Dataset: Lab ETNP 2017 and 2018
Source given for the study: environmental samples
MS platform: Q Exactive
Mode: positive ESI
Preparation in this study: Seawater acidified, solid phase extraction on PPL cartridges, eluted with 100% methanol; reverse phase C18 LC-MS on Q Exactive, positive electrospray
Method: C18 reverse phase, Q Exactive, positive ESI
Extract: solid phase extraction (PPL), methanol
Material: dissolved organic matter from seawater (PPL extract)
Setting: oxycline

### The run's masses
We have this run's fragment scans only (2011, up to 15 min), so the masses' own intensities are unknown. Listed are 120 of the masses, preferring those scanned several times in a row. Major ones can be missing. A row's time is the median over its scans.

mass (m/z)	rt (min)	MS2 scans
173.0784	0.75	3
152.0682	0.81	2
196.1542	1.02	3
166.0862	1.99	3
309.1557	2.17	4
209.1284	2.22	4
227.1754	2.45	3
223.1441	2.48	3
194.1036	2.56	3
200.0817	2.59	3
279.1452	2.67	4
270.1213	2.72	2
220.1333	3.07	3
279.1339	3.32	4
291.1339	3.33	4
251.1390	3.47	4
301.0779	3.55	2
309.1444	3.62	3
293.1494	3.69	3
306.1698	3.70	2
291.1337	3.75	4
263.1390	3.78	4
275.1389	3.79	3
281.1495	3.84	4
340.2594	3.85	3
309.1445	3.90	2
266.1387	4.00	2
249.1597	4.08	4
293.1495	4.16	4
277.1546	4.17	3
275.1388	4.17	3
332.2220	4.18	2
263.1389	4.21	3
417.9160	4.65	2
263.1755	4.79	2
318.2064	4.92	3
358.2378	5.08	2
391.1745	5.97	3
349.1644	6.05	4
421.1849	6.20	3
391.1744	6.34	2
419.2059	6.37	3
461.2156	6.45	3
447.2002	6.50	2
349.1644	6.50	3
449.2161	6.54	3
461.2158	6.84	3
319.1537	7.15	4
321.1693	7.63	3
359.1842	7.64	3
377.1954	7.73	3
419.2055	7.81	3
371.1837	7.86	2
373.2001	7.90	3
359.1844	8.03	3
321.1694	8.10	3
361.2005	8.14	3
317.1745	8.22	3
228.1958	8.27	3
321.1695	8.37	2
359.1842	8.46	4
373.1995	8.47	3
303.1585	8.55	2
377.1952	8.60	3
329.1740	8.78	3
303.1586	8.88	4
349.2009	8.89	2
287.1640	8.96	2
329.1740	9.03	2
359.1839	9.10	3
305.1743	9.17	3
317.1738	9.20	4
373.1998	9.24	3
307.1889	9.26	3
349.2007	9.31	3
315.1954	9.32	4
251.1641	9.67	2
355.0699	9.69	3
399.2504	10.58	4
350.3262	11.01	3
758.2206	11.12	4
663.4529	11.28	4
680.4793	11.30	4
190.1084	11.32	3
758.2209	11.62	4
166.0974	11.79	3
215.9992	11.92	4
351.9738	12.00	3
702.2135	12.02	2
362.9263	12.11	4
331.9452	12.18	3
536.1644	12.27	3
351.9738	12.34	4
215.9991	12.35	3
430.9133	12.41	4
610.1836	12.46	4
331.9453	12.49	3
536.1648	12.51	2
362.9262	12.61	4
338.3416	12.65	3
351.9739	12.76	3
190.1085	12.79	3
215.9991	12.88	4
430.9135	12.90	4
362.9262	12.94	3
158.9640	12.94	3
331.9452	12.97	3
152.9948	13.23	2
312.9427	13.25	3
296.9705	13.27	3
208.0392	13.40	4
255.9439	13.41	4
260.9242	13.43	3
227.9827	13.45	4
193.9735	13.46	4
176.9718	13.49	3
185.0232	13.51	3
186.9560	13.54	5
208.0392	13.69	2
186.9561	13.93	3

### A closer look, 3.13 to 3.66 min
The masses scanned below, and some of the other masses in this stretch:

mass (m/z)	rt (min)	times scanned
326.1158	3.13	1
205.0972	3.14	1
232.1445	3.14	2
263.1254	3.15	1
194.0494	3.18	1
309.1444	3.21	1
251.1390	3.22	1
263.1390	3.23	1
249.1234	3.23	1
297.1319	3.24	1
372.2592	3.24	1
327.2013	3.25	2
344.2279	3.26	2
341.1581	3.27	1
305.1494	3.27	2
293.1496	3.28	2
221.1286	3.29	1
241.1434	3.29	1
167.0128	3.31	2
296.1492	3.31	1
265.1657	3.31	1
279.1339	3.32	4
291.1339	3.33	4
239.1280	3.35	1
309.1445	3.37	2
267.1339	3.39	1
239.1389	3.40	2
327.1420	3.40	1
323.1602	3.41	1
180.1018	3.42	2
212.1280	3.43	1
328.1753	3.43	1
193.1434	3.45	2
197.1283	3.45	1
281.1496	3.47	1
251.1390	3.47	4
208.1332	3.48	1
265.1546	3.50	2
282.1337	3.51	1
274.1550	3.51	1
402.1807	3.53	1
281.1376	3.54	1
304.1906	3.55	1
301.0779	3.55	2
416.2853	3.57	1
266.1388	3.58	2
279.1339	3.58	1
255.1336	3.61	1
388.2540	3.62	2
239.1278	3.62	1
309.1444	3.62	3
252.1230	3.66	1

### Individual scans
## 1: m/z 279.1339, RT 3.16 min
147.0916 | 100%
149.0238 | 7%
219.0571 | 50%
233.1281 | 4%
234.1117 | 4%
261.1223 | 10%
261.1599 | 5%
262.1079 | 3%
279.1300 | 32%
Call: Likely alpha-ribazole, Cc1cc2ncn(C3OC(CO)C(O)C3O)c2cc1C (C14H18N2O4, [M+H]+).
Structure candidates for C14H18N2O4 [M+H]+, most likely first:
  77% alpha-ribazole, Cc1cc2ncn(C3OC(CO)C(O)C3O)c2cc1C
  23% other
Peak assignments:
  m/z 261.1223 C14H17N2O3+ (loss of H2O)
  m/z 234.1117 C13H16NO3+ (loss of CH3NO)
  m/z 233.1281 C13H17N2O2+ (loss of CH2O2)
  m/z 149.0238 C8H5O3+
  m/z 147.0916 C9H11N2+ from *n1cnc2cc(C)c(C)cc21

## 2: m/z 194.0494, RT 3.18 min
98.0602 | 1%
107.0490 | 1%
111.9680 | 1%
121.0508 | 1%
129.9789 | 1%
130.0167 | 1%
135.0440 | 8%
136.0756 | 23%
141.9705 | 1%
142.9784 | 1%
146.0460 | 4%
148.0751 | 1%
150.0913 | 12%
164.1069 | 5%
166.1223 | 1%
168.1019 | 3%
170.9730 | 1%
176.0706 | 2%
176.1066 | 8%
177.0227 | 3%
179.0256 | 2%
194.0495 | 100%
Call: Neutral losses: NH3 to 177.0227, CH4S to 146.0460. Fragments with one fitting formula: 146.0460 C6H4N5+.

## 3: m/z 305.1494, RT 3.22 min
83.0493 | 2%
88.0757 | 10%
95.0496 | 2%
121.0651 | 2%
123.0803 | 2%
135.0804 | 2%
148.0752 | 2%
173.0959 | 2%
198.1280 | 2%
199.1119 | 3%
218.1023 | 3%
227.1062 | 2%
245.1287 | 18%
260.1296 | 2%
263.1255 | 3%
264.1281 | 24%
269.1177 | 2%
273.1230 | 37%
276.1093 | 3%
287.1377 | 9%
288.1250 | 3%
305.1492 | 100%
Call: C16H21N2O4+; most likely C16H20N2O4 as [M+H]+. No structure assigned.
Peak assignments:
  m/z 305.1492 C16H21N2O4+ precursor
  m/z 273.1230 C15H17N2O3+ (loss of CH4O)
  m/z 245.1287 C14H17N2O2+ (loss of C2H4O2)
  m/z 227.1062 C15H15O2+ (loss of CH6N2O2)
  m/z 199.1119 C14H15O+
  m/z 198.1280 C14H16N+
  m/z 173.0959 C12H13O+
  m/z 148.0752 C9H10NO+
  m/z 135.0804 C9H11O+
  m/z 123.0803 C8H11O+
  m/z 121.0651 C8H9O+
  m/z 95.0496 C6H7O+
  m/z 88.0757 C4H10NO+
  m/z 83.0493 C5H7O+

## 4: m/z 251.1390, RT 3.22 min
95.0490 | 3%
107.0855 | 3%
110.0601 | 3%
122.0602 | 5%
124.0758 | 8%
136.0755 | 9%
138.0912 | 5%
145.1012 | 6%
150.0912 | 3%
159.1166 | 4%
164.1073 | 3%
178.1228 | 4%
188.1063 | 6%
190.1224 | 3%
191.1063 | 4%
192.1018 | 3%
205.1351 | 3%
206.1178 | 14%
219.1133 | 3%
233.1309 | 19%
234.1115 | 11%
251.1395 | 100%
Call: C13H19N2O3+; most likely C13H18N2O3 as [M+H]+. No structure assigned.
Peak assignments:
  m/z 251.1395 C13H19N2O3+ precursor
  m/z 219.1133 C12H15N2O2+ (loss of CH4O)
  m/z 206.1178 C12H16NO2+ (loss of CH3NO)
  m/z 192.1018 C11H14NO2+ (loss of C2H5NO)
  m/z 191.1063 C12H15O2+ (loss of CH4N2O)
  m/z 190.1224 C12H16NO+ (loss of CH3NO2)
  m/z 188.1063 C12H14NO+ (loss of CH5NO2)
  m/z 178.1228 C11H16NO+ (loss of C2H3NO2)
  m/z 164.1073 C10H14NO+ (loss of C3H5NO2)
  m/z 159.1166 C12H15+ (loss of CH4N2O3)
  m/z 150.0912 C9H12NO+
  m/z 145.1012 C11H13+
  m/z 138.0912 C8H12NO+
  m/z 136.0755 C8H10NO+
  m/z 124.0758 C7H10NO+
  m/z 122.0602 C7H8NO+
  m/z 110.0601 C6H8NO+
  m/z 107.0855 C8H11+
  m/z 95.0490 C6H7O+

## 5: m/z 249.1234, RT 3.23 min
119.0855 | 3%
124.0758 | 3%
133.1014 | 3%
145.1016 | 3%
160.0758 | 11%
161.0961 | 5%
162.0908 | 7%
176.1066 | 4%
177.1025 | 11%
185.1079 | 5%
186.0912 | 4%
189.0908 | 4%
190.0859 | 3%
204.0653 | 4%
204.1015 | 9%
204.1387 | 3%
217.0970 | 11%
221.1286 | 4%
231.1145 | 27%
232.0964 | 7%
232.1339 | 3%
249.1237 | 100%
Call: Ion formula C13H17N2O3+; adduct and structure open.
Peak assignments:
  m/z 249.1237 C13H17N2O3+ precursor
  m/z 232.0964 C13H14NO3+ (loss of NH3)
  m/z 221.1286 C12H17N2O2+ (loss of CO)
  m/z 217.0970 C12H13N2O2+ (loss of CH4O)
  m/z 204.1015 C12H14NO2+ (loss of CH3NO)
  m/z 204.0653 C11H10NO3+ (loss of C2H7N)
  m/z 190.0859 C11H12NO2+ (loss of C2H5NO)
  m/z 189.0908 C12H13O2+ (loss of CH4N2O)
  m/z 186.0912 C12H12NO+ (loss of CH5NO2)
  m/z 185.1079 C12H13N2+ (loss of CH2O2 + H2O)
  m/z 177.1025 C10H13N2O+ (loss of C3H4O2)
  m/z 176.1066 C11H14NO+ (loss of C2H3NO2)
  m/z 162.0908 C10H12NO+ (loss of C3H5NO2)
  m/z 161.0961 C11H13O+ (loss of C2H4N2O2)
  m/z 160.0758 C10H10NO+ (loss of C3H7NO2)
  m/z 145.1016 C11H13+
  m/z 133.1014 C10H13+
  m/z 124.0758 C7H10NO+
  m/z 119.0855 C9H11+

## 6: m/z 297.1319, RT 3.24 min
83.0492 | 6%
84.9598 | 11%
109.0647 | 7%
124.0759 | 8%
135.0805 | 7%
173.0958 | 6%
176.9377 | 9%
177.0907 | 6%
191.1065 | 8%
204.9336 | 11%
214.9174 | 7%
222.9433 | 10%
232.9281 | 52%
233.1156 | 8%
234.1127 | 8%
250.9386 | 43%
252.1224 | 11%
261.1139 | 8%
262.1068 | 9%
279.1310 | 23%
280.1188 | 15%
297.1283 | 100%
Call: Neutral losses: CH2O2 + H2O to 233.1156. Fragments with one fitting formula: 135.0805 C9H11O+, 124.0759 C7H10NO+, 109.0647 C7H9O+, 83.0492 C5H7O+.

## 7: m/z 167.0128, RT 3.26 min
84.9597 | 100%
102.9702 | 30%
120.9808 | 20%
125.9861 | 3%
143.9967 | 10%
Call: Reads as inorganic or metal-containing ion.

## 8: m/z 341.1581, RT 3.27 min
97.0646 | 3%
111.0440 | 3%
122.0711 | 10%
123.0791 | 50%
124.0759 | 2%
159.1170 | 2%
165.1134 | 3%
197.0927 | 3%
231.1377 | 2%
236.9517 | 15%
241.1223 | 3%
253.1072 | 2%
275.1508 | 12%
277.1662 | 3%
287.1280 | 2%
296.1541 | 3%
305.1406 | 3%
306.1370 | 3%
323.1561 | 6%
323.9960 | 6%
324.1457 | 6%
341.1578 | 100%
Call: Tentatively Apaxifylline, CCCn1c(=O)c2[nH]c(C3CCC(=O)C3)nc2n(CCC)c1=O (C16H22N4O3, [M+Na]+).
Structure candidates for C16H22N4O3 [M+Na]+, most likely first:
  62% Apaxifylline, CCCn1c(=O)c2[nH]c(C3CCC(=O)C3)nc2n(CCC)c1=O
  38% other
Peak assignments:
  m/z 341.1578 C16H22N4NaO3+ precursor
  m/z 277.1662 C14H21N4O2+ (loss of C2HNaO)
  m/z 275.1508 C14H19N4O2+ (loss of C2H3NaO)
  m/z 197.0927 C9H13N2O3+
  m/z 165.1134 C8H13N4+
  m/z 159.1170 C12H15+
  m/z 123.0791 C6H9N3+•
  m/z 122.0711 C6H8N3+
  m/z 111.0440 C6H7O2+
  m/z 97.0646 C6H9O+

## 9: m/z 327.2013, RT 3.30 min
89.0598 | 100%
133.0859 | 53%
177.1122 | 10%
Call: Best structure, with high confidence: heptaethylene glycol, OCCOCCOCCOCCOCCOCCOCCO (C14H30O8, [M+H]+).
Structure candidates for C14H30O8 [M+H]+, most likely first:
  98% heptaethylene glycol, OCCOCCOCCOCCOCCOCCOCCO
  2% other
Peak assignments:
  m/z 177.1122 C8H17O4+ from *CCOCCOCCOCCO
  m/z 133.0859 C6H13O3+ from *CCOCCOCCO
  m/z 89.0598 C4H9O2+ from *CCOCCO

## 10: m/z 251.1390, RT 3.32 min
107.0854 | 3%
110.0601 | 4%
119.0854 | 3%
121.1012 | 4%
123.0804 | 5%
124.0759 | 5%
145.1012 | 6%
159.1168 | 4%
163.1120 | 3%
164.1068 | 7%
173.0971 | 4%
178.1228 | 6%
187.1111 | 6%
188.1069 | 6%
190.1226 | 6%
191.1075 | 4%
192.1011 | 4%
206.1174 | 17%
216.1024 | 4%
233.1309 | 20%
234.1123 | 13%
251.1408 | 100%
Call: Neutral losses: NH3 to 234.1123, H2O + NH3 to 216.1024, CH3NO to 206.1174. Fragments with one fitting formula: 164.1068 C10H14NO+, 163.1120 C11H15O+, 159.1168 C12H15+, 145.1012 C11H13+, 124.0759 C7H10NO+, 123.0804 C8H11O+, 121.1012 C9H13+, 119.0854 C9H11+, 110.0601 C6H8NO+, 107.0854 C8H11+.

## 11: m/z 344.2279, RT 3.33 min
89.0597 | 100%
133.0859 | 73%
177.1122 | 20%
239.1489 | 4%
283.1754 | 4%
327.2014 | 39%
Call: Appears at about the same time as scan 9, and together they fit one molecule, C14H30O8, as [M+H]+ there and [M+NH4]+ here. Best structure, with high confidence: heptaethylene glycol, OCCOCCOCCOCCOCCOCCOCCO (C14H30O8, [M+NH4]+). Likely class: Organooxygen compounds.
Structure candidates for C14H30O8 [M+NH4]+, most likely first:
  96% heptaethylene glycol, OCCOCCOCCOCCOCCOCCOCCO
  4% other
Peak assignments:
  m/z 327.2014 C14H31O8+ (loss of NH3)
  m/z 283.1754 C12H27O7+ from *OCCOCCOCCOCCOCCOCCO
  m/z 177.1122 C8H17O4+ from *CCOCCOCCOCCO
  m/z 133.0859 C6H13O3+ from *CCOCCOCCO
  m/z 89.0597 C4H9O2+ from *CCOCCO

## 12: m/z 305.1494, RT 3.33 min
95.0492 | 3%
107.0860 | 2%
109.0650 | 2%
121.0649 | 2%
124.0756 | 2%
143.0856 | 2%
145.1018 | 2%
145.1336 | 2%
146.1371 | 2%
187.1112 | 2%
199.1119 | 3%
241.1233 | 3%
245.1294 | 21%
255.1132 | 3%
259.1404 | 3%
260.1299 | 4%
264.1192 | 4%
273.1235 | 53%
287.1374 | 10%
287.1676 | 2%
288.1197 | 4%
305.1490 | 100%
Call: C16H21N2O4+; most likely C16H20N2O4 as [M+H]+. No structure assigned.
Structure candidates for C16H20N2O4 [M+H]+, most likely first:
  39% Tomaymycin, CC=C1CC2C(OC)Nc3cc(O)c(OC)cc3C(=O)N2C1
  61% other
Peak assignments:
  m/z 305.1490 C16H21N2O4+ precursor
  m/z 273.1235 C15H17N2O3+ (loss of CH4O)
  m/z 255.1132 C15H15N2O2+
  m/z 245.1294 C14H17N2O2+ (loss of C2H4O2)
  m/z 199.1119 C14H15O+
  m/z 124.0756 C7H10NO+
  m/z 107.0860 C8H11+
  m/z 95.0492 C6H7O+

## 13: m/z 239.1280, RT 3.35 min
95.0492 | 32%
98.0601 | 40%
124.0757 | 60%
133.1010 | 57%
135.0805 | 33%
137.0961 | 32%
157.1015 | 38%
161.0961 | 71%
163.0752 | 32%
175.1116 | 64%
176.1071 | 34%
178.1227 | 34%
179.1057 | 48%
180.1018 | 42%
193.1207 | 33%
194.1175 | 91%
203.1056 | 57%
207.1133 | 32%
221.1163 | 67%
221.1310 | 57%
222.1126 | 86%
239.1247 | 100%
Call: Ion formula probably C13H19O4+.
Peak assignments:
  m/z 221.1163 C13H17O3+ (loss of H2O)
  m/z 175.1116 C12H15O+ (loss of CH2O2 + H2O)
  m/z 163.0752 C10H11O2+ (loss of C3H8O2)
  m/z 161.0961 C11H13O+ (loss of C2H6O3)
  m/z 157.1015 C12H13+
  m/z 137.0961 C9H13O+
  m/z 135.0805 C9H11O+
  m/z 133.1010 C10H13+
  m/z 95.0492 C6H7O+

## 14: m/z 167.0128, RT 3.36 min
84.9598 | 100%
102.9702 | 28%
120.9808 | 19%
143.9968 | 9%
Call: Reads as inorganic or metal-containing ion.

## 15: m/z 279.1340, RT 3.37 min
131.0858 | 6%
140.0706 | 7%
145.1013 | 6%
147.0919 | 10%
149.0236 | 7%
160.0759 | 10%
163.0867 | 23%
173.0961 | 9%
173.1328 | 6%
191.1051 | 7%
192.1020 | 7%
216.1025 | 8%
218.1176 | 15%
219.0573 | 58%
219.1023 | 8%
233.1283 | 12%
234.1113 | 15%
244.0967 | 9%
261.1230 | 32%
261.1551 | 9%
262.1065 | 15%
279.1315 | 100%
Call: Neutral losses: NH3 to 262.1065, H2O to 261.1230, CH2O2 to 233.1283, C5H8O4 to 147.0919. Fragments with one fitting formula: 173.1328 C13H17+, 147.0919 C9H11N2+, 145.1013 C11H13+, 140.0706 C7H10NO2+, 131.0858 C10H11+.

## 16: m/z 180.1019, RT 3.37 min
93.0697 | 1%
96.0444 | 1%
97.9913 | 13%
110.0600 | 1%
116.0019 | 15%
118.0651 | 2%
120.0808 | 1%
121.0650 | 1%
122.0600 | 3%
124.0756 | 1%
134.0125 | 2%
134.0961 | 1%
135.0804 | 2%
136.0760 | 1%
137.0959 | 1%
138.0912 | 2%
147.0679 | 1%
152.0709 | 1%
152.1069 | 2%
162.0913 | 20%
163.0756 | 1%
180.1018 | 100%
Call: C10H14NO2+; most likely C10H13NO2 as [M+H]+. No structure assigned. A better scan would help confirm this.
Structure candidates for C10H13NO2 [M+H]+, most likely first:
  18% fusaric acid, CCCCc1ccc(C(=O)O)nc1
  3% 3-(5-ethyl-2-pyridinyl)propanoic acid, CCc1ccc(CCC(=O)O)nc1
  79% other
Peak assignments:
  m/z 180.1018 C10H14NO2+ precursor
  m/z 163.0756 C10H11O2+ (loss of NH3)
  m/z 162.0913 C10H12NO+ (loss of H2O)
  m/z 152.1069 C9H14NO+ (loss of CO)
  m/z 152.0709 C8H10NO2+ (loss of C2H4)
  m/z 138.0912 C8H12NO+ (loss of C2H2O)
  m/z 137.0959 C9H13O+ (loss of HNCO)
  m/z 136.0760 C8H10NO+ (loss of C2H4O)
  m/z 135.0804 C9H11O+ (loss of CH3NO)
  m/z 134.0961 C9H12N+ (loss of CH2O2)
  m/z 122.0600 C7H8NO+ (loss of C3H6O)
  m/z 121.0650 C8H9O+ (loss of C2H5NO)
  m/z 120.0808 C8H10N+ (loss of C2H4O2)
  m/z 118.0651 C8H8N+ (loss of C2H6O2)
  m/z 110.0600 C6H8NO+ (loss of C4H6O)

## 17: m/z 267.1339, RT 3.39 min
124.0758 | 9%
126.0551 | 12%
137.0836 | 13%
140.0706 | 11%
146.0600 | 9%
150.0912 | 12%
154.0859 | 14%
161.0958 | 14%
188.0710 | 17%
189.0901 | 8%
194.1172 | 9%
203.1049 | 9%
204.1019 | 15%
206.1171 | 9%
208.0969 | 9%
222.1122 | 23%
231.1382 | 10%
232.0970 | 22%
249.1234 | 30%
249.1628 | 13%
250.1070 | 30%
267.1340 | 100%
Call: Ion formula C13H19N2O4+; adduct and structure open.
Peak assignments:
  m/z 267.1340 C13H19N2O4+ precursor
  m/z 250.1070 C13H16NO4+ (loss of NH3)
  m/z 249.1234 C13H17N2O3+ (loss of H2O)
  m/z 232.0970 C13H14NO3+ (loss of H2O + NH3)
  m/z 222.1122 C12H16NO3+ (loss of CH3NO)
  m/z 208.0969 C11H14NO3+ (loss of C2H5NO)
  m/z 206.1171 C12H16NO2+ (loss of CH3NO2)
  m/z 204.1019 C12H14NO2+ (loss of CH5NO2)
  m/z 194.1172 C11H16NO2+ (loss of C2H3NO2)
  m/z 189.0901 C12H13O2+ (loss of CH6N2O2)
  m/z 188.0710 C11H10NO2+
  m/z 161.0958 C11H13O+
  m/z 154.0859 C8H12NO2+
  m/z 150.0912 C9H12NO+
  m/z 146.0600 C9H8NO+
  m/z 140.0706 C7H10NO2+
  m/z 137.0836 C8H11NO+•
  m/z 126.0551 C6H8NO2+
  m/z 124.0758 C7H10NO+

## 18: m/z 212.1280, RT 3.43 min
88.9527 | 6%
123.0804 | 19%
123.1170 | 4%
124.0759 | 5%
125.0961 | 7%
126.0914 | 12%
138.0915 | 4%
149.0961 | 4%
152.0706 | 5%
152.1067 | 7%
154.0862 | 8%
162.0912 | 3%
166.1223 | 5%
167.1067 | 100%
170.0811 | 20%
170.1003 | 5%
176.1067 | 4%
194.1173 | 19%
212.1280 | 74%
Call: Ion formula C11H18NO3+; adduct and structure open.
Peak assignments:
  m/z 212.1280 C11H18NO3+ precursor
  m/z 194.1173 C11H16NO2+ (loss of H2O)
  m/z 170.0811 C8H12NO3+ (loss of C3H6)
  m/z 167.1067 C10H15O2+ (loss of CH3NO)
  m/z 166.1223 C10H16NO+ (loss of CH2O2)
  m/z 154.0862 C8H12NO2+ (loss of C3H6O)
  m/z 152.1067 C9H14NO+ (loss of C2H4O2)
  m/z 152.0706 C8H10NO2+ (loss of C3H8O)
  m/z 149.0961 C10H13O+ (loss of CH5NO2)
  m/z 138.0915 C8H12NO+ (loss of C3H6O2)
  m/z 126.0914 C7H12NO+ (loss of C4H6O2)
  m/z 125.0961 C8H13O+ (loss of C3H5NO2)
  m/z 124.0759 C7H10NO+ (loss of C4H8O2)
  m/z 123.0804 C8H11O+ (loss of C3H7NO2)

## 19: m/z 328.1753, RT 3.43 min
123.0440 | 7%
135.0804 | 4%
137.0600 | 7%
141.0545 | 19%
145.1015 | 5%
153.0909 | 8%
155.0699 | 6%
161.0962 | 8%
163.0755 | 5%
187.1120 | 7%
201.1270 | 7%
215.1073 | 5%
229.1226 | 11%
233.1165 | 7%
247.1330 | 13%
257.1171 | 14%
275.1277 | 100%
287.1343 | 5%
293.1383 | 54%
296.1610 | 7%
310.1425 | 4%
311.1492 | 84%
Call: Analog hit: Isolactarorufin | CC1(C)CC2C(C1)C(C)(O)C13CC1(COC3=O)C2O | [M+NH4]+ | delta +43.9898 | +CO2. So [M+NH4]+ of C16H22O6. Treat the relationship as a lead only.
Peak assignments:
  m/z 311.1492 C16H23O6+ (loss of NH3)
  m/z 293.1383 C16H21O5+ (loss of H2O + NH3)
  m/z 275.1277 C16H19O4+ (loss of 2 H2O + NH3)
  m/z 257.1171 C16H17O3+
  m/z 247.1330 C15H19O3+
  m/z 233.1165 C14H17O3+
  m/z 229.1226 C15H17O2+
  m/z 215.1073 C14H15O2+
  m/z 163.0755 C10H11O2+
  m/z 161.0962 C11H13O+
  m/z 145.1015 C11H13+
  m/z 137.0600 C8H9O2+
  m/z 135.0804 C9H11O+
  m/z 123.0440 C7H7O2+

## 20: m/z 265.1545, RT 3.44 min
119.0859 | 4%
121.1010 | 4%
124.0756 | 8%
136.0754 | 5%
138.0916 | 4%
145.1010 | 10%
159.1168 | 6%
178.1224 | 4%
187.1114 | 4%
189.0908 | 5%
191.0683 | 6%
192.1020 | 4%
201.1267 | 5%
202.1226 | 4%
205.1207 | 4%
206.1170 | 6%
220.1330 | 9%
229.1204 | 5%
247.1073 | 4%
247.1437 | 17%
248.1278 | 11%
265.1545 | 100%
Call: Ion formula C14H21N2O3+; adduct and structure open.
Peak assignments:
  m/z 265.1545 C14H21N2O3+ precursor
  m/z 248.1278 C14H18NO3+ (loss of NH3)
  m/z 247.1437 C14H19N2O2+ (loss of H2O)
  m/z 220.1330 C13H18NO2+ (loss of CH3NO)
  m/z 206.1170 C12H16NO2+ (loss of C2H5NO)
  m/z 202.1226 C13H16NO+ (loss of CH5NO2)
  m/z 192.1020 C11H14NO2+ (loss of C3H7NO)
  m/z 189.0908 C12H13O2+ (loss of C2H8N2O)
  m/z 187.1114 C13H15O+ (loss of CH6N2O2)
  m/z 178.1224 C11H16NO+ (loss of C3H5NO2)
  m/z 159.1168 C12H15+
  m/z 145.1010 C11H13+
  m/z 138.0916 C8H12NO+
  m/z 136.0754 C8H10NO+
  m/z 124.0756 C7H10NO+
  m/z 121.1010 C9H13+
  m/z 119.0859 C9H11+

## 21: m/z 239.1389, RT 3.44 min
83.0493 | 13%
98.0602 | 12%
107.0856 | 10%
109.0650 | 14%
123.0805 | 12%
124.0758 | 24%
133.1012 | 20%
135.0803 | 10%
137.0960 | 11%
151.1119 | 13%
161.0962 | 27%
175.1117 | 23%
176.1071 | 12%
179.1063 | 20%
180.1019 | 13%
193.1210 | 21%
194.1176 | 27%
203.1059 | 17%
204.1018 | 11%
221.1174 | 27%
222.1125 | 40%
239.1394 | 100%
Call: Ion formula C12H19N2O3+; adduct and structure open.
Peak assignments:
  m/z 239.1394 C12H19N2O3+ precursor
  m/z 222.1125 C12H16NO3+ (loss of NH3)
  m/z 204.1018 C12H14NO2+ (loss of H2O + NH3)
  m/z 194.1176 C11H16NO2+ (loss of CH3NO)
  m/z 180.1019 C10H14NO2+ (loss of C2H5NO)
  m/z 179.1063 C11H15O2+ (loss of CH4N2O)
  m/z 176.1071 C11H14NO+ (loss of CH5NO2)
  m/z 161.0962 C11H13O+ (loss of CH6N2O2)
  m/z 151.1119 C10H15O+ (loss of C2H4N2O2)
  m/z 137.0960 C9H13O+
  m/z 135.0803 C9H11O+
  m/z 133.1012 C10H13+
  m/z 124.0758 C7H10NO+
  m/z 123.0805 C8H11O+
  m/z 109.0650 C7H9O+
  m/z 107.0856 C8H11+
  m/z 98.0602 C5H8NO+
  m/z 83.0493 C5H7O+

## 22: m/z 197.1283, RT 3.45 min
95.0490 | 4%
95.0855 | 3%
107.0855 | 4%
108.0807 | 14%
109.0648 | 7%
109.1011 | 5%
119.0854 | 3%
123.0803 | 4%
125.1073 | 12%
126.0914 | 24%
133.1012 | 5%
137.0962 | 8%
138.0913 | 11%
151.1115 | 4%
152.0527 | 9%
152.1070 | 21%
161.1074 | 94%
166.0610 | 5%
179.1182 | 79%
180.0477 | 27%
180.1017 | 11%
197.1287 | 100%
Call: Elutes with scan 16, and together they fit one molecule, C10H13NO2, as [M+H]+ there and [M+NH4]+ here. The ion is then C10H17N2O2+.
Peak assignments:
  m/z 197.1287 C10H17N2O2+ precursor
  m/z 180.1017 C10H14NO2+ (loss of NH3)
  m/z 179.1182 C10H15N2O+ (loss of H2O)
  m/z 161.1074 C10H13N2+ (loss of 2 H2O)
  m/z 152.1070 C9H14NO+ (loss of CH3NO)
  m/z 138.0913 C8H12NO+ (loss of C2H5NO)
  m/z 137.0962 C9H13O+ (loss of CH4N2O)
  m/z 126.0914 C7H12NO+ (loss of C3H5NO)
  m/z 125.1073 C7H13N2+ (loss of C3H4O2)
  m/z 109.1011 C8H13+ (loss of C2H4N2O2)
  m/z 109.0648 C7H9O+ (loss of C3H8N2O)
  m/z 108.0807 C7H10N+ (loss of C3H7NO2)

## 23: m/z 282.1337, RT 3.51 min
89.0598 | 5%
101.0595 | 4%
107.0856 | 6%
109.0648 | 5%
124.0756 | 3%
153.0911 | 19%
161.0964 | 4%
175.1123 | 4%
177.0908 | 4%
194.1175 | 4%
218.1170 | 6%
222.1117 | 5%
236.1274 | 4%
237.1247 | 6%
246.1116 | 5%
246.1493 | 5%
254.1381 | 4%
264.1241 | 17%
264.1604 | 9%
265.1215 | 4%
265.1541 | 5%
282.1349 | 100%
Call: Ion formula C14H20NO5+; adduct and structure open.
Peak assignments:
  m/z 282.1349 C14H20NO5+ precursor
  m/z 264.1241 C14H18NO4+ (loss of H2O)
  m/z 254.1381 C13H20NO4+ (loss of CO)
  m/z 246.1116 C14H16NO3+ (loss of 2 H2O)
  m/z 236.1274 C13H18NO3+ (loss of CH2O2)
  m/z 222.1117 C12H16NO3+ (loss of C2H4O2)
  m/z 218.1170 C13H16NO2+ (loss of CH2O2 + H2O)
  m/z 194.1175 C11H16NO2+ (loss of C3H4O3)
  m/z 177.0908 C11H13O2+
  m/z 175.1123 C12H15O+
  m/z 161.0964 C11H13O+
  m/z 153.0911 C9H13O2+
  m/z 124.0756 C7H10NO+
  m/z 109.0648 C7H9O+
  m/z 107.0856 C8H11+
  m/z 101.0595 C5H9O2+
  m/z 89.0598 C4H9O2+

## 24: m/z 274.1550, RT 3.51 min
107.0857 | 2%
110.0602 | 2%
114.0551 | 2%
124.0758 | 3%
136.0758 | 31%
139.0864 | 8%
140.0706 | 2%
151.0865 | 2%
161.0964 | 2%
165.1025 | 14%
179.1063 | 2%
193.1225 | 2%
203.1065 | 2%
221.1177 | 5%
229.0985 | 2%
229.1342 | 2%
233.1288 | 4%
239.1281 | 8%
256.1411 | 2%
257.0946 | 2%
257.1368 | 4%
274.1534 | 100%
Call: C15H20N3O2+; most likely C15H19N3O2 as [M+H]+. No structure assigned.
Peak assignments:
  m/z 274.1534 C15H20N3O2+ precursor
  m/z 233.1288 C13H17N2O2+ (loss of C2H3N)
  m/z 229.1342 C14H17N2O+ (loss of CH3NO)
  m/z 203.1065 C13H15O2+ (loss of C2H5N3)
  m/z 193.1225 C12H17O2+ (loss of C3H3N3)
  m/z 179.1063 C11H15O2+ (loss of C4H5N3)
  m/z 165.1025 C9H13N2O+
  m/z 161.0964 C11H13O+
  m/z 151.0865 C8H11N2O+
  m/z 140.0706 C7H10NO2+
  m/z 139.0864 C7H11N2O+
  m/z 136.0758 C8H10NO+
  m/z 124.0758 C7H10NO+
  m/z 114.0551 C5H8NO2+
  m/z 110.0602 C6H8NO+
  m/z 107.0857 C8H11+

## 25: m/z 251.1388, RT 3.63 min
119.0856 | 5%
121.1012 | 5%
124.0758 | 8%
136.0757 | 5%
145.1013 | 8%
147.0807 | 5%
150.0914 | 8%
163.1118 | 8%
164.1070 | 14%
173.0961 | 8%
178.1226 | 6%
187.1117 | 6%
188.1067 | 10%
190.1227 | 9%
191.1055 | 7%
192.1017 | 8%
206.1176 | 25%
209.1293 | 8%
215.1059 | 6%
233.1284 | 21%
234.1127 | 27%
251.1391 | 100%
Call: C13H19N2O3+; most likely C13H18N2O3 as [M+H]+. No structure assigned.
Peak assignments:
  m/z 251.1391 C13H19N2O3+ precursor
  m/z 234.1127 C13H16NO3+ (loss of NH3)
  m/z 233.1284 C13H17N2O2+ (loss of H2O)
  m/z 209.1293 C11H17N2O2+ (loss of C2H2O)
  m/z 206.1176 C12H16NO2+ (loss of CH3NO)
  m/z 192.1017 C11H14NO2+ (loss of C2H5NO)
  m/z 190.1227 C12H16NO+ (loss of CH3NO2)
  m/z 188.1067 C12H14NO+ (loss of CH5NO2)
  m/z 178.1226 C11H16NO+ (loss of C2H3NO2)
  m/z 173.0961 C12H13O+ (loss of CH6N2O2)
  m/z 164.1070 C10H14NO+ (loss of C3H5NO2)
  m/z 163.1118 C11H15O+ (loss of C2H4N2O2)
  m/z 150.0914 C9H12NO+
  m/z 147.0807 C10H11O+
  m/z 145.1013 C11H13+
  m/z 136.0757 C8H10NO+
  m/z 124.0758 C7H10NO+
  m/z 121.1012 C9H13+
  m/z 119.0856 C9H11+

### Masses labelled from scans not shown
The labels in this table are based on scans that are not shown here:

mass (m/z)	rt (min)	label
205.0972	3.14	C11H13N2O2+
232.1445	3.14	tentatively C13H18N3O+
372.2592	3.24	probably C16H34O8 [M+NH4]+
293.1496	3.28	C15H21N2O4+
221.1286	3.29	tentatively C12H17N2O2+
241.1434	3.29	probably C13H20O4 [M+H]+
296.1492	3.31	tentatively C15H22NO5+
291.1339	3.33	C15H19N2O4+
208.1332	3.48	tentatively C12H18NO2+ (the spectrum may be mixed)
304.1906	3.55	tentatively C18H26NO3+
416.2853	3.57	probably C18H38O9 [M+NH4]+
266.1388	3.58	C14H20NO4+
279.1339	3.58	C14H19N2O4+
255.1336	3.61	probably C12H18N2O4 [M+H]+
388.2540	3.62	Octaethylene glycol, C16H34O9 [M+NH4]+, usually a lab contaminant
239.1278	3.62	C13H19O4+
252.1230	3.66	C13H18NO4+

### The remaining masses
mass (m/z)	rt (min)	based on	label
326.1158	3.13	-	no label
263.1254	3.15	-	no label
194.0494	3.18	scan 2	no label
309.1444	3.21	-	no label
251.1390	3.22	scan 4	probably C13H18N2O3 [M+H]+
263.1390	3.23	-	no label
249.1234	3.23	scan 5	C13H17N2O3+
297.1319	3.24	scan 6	no label
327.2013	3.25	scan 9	heptaethylene glycol, C14H30O8 [M+H]+, usually a lab contaminant
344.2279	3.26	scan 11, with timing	probably [M+NH4]+ of the molecule that gives 327.2013 (heptaethylene glycol), usually a lab contaminant
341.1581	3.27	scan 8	tentatively Apaxifylline, C16H22N4O3 [M+Na]+
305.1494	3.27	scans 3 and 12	probably C16H20N2O4 [M+H]+
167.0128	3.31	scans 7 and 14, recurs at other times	probably an inorganic or metal-containing ion (perhaps background, or a peak's tail)
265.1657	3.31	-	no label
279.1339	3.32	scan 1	likely alpha-ribazole, C14H18N2O4 [M+H]+
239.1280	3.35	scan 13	tentatively C13H19O4+
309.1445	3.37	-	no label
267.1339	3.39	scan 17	C13H19N2O4+
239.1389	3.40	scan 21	C12H19N2O3+
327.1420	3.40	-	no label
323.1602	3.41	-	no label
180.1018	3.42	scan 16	probably C10H13NO2 [M+H]+
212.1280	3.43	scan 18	C11H18NO3+
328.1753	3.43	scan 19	probably C16H22O6 [M+NH4]+
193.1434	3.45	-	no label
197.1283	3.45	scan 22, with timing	probably [M+NH4]+ of the molecule that gives 180.1018 (C10H13NO2)
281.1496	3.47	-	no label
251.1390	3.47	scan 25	probably C13H18N2O3 [M+H]+
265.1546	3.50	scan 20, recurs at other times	C14H21N2O3+ (perhaps background, or a peak's tail)
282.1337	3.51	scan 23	C14H20NO5+
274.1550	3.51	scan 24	probably C15H19N3O2 [M+H]+
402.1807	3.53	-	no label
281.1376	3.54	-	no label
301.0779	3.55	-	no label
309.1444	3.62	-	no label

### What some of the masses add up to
- At 3.25 min, 2 masses probably come from one molecule, heptaethylene glycol (C14H30O8), usually a lab contaminant: 327.2013 [M+H]+ and 344.2279 [M+NH4]+.
- At 3.42 min, 2 masses probably come from one molecule, C10H13NO2: 180.1018 [M+H]+ and 197.1283 [M+NH4]+.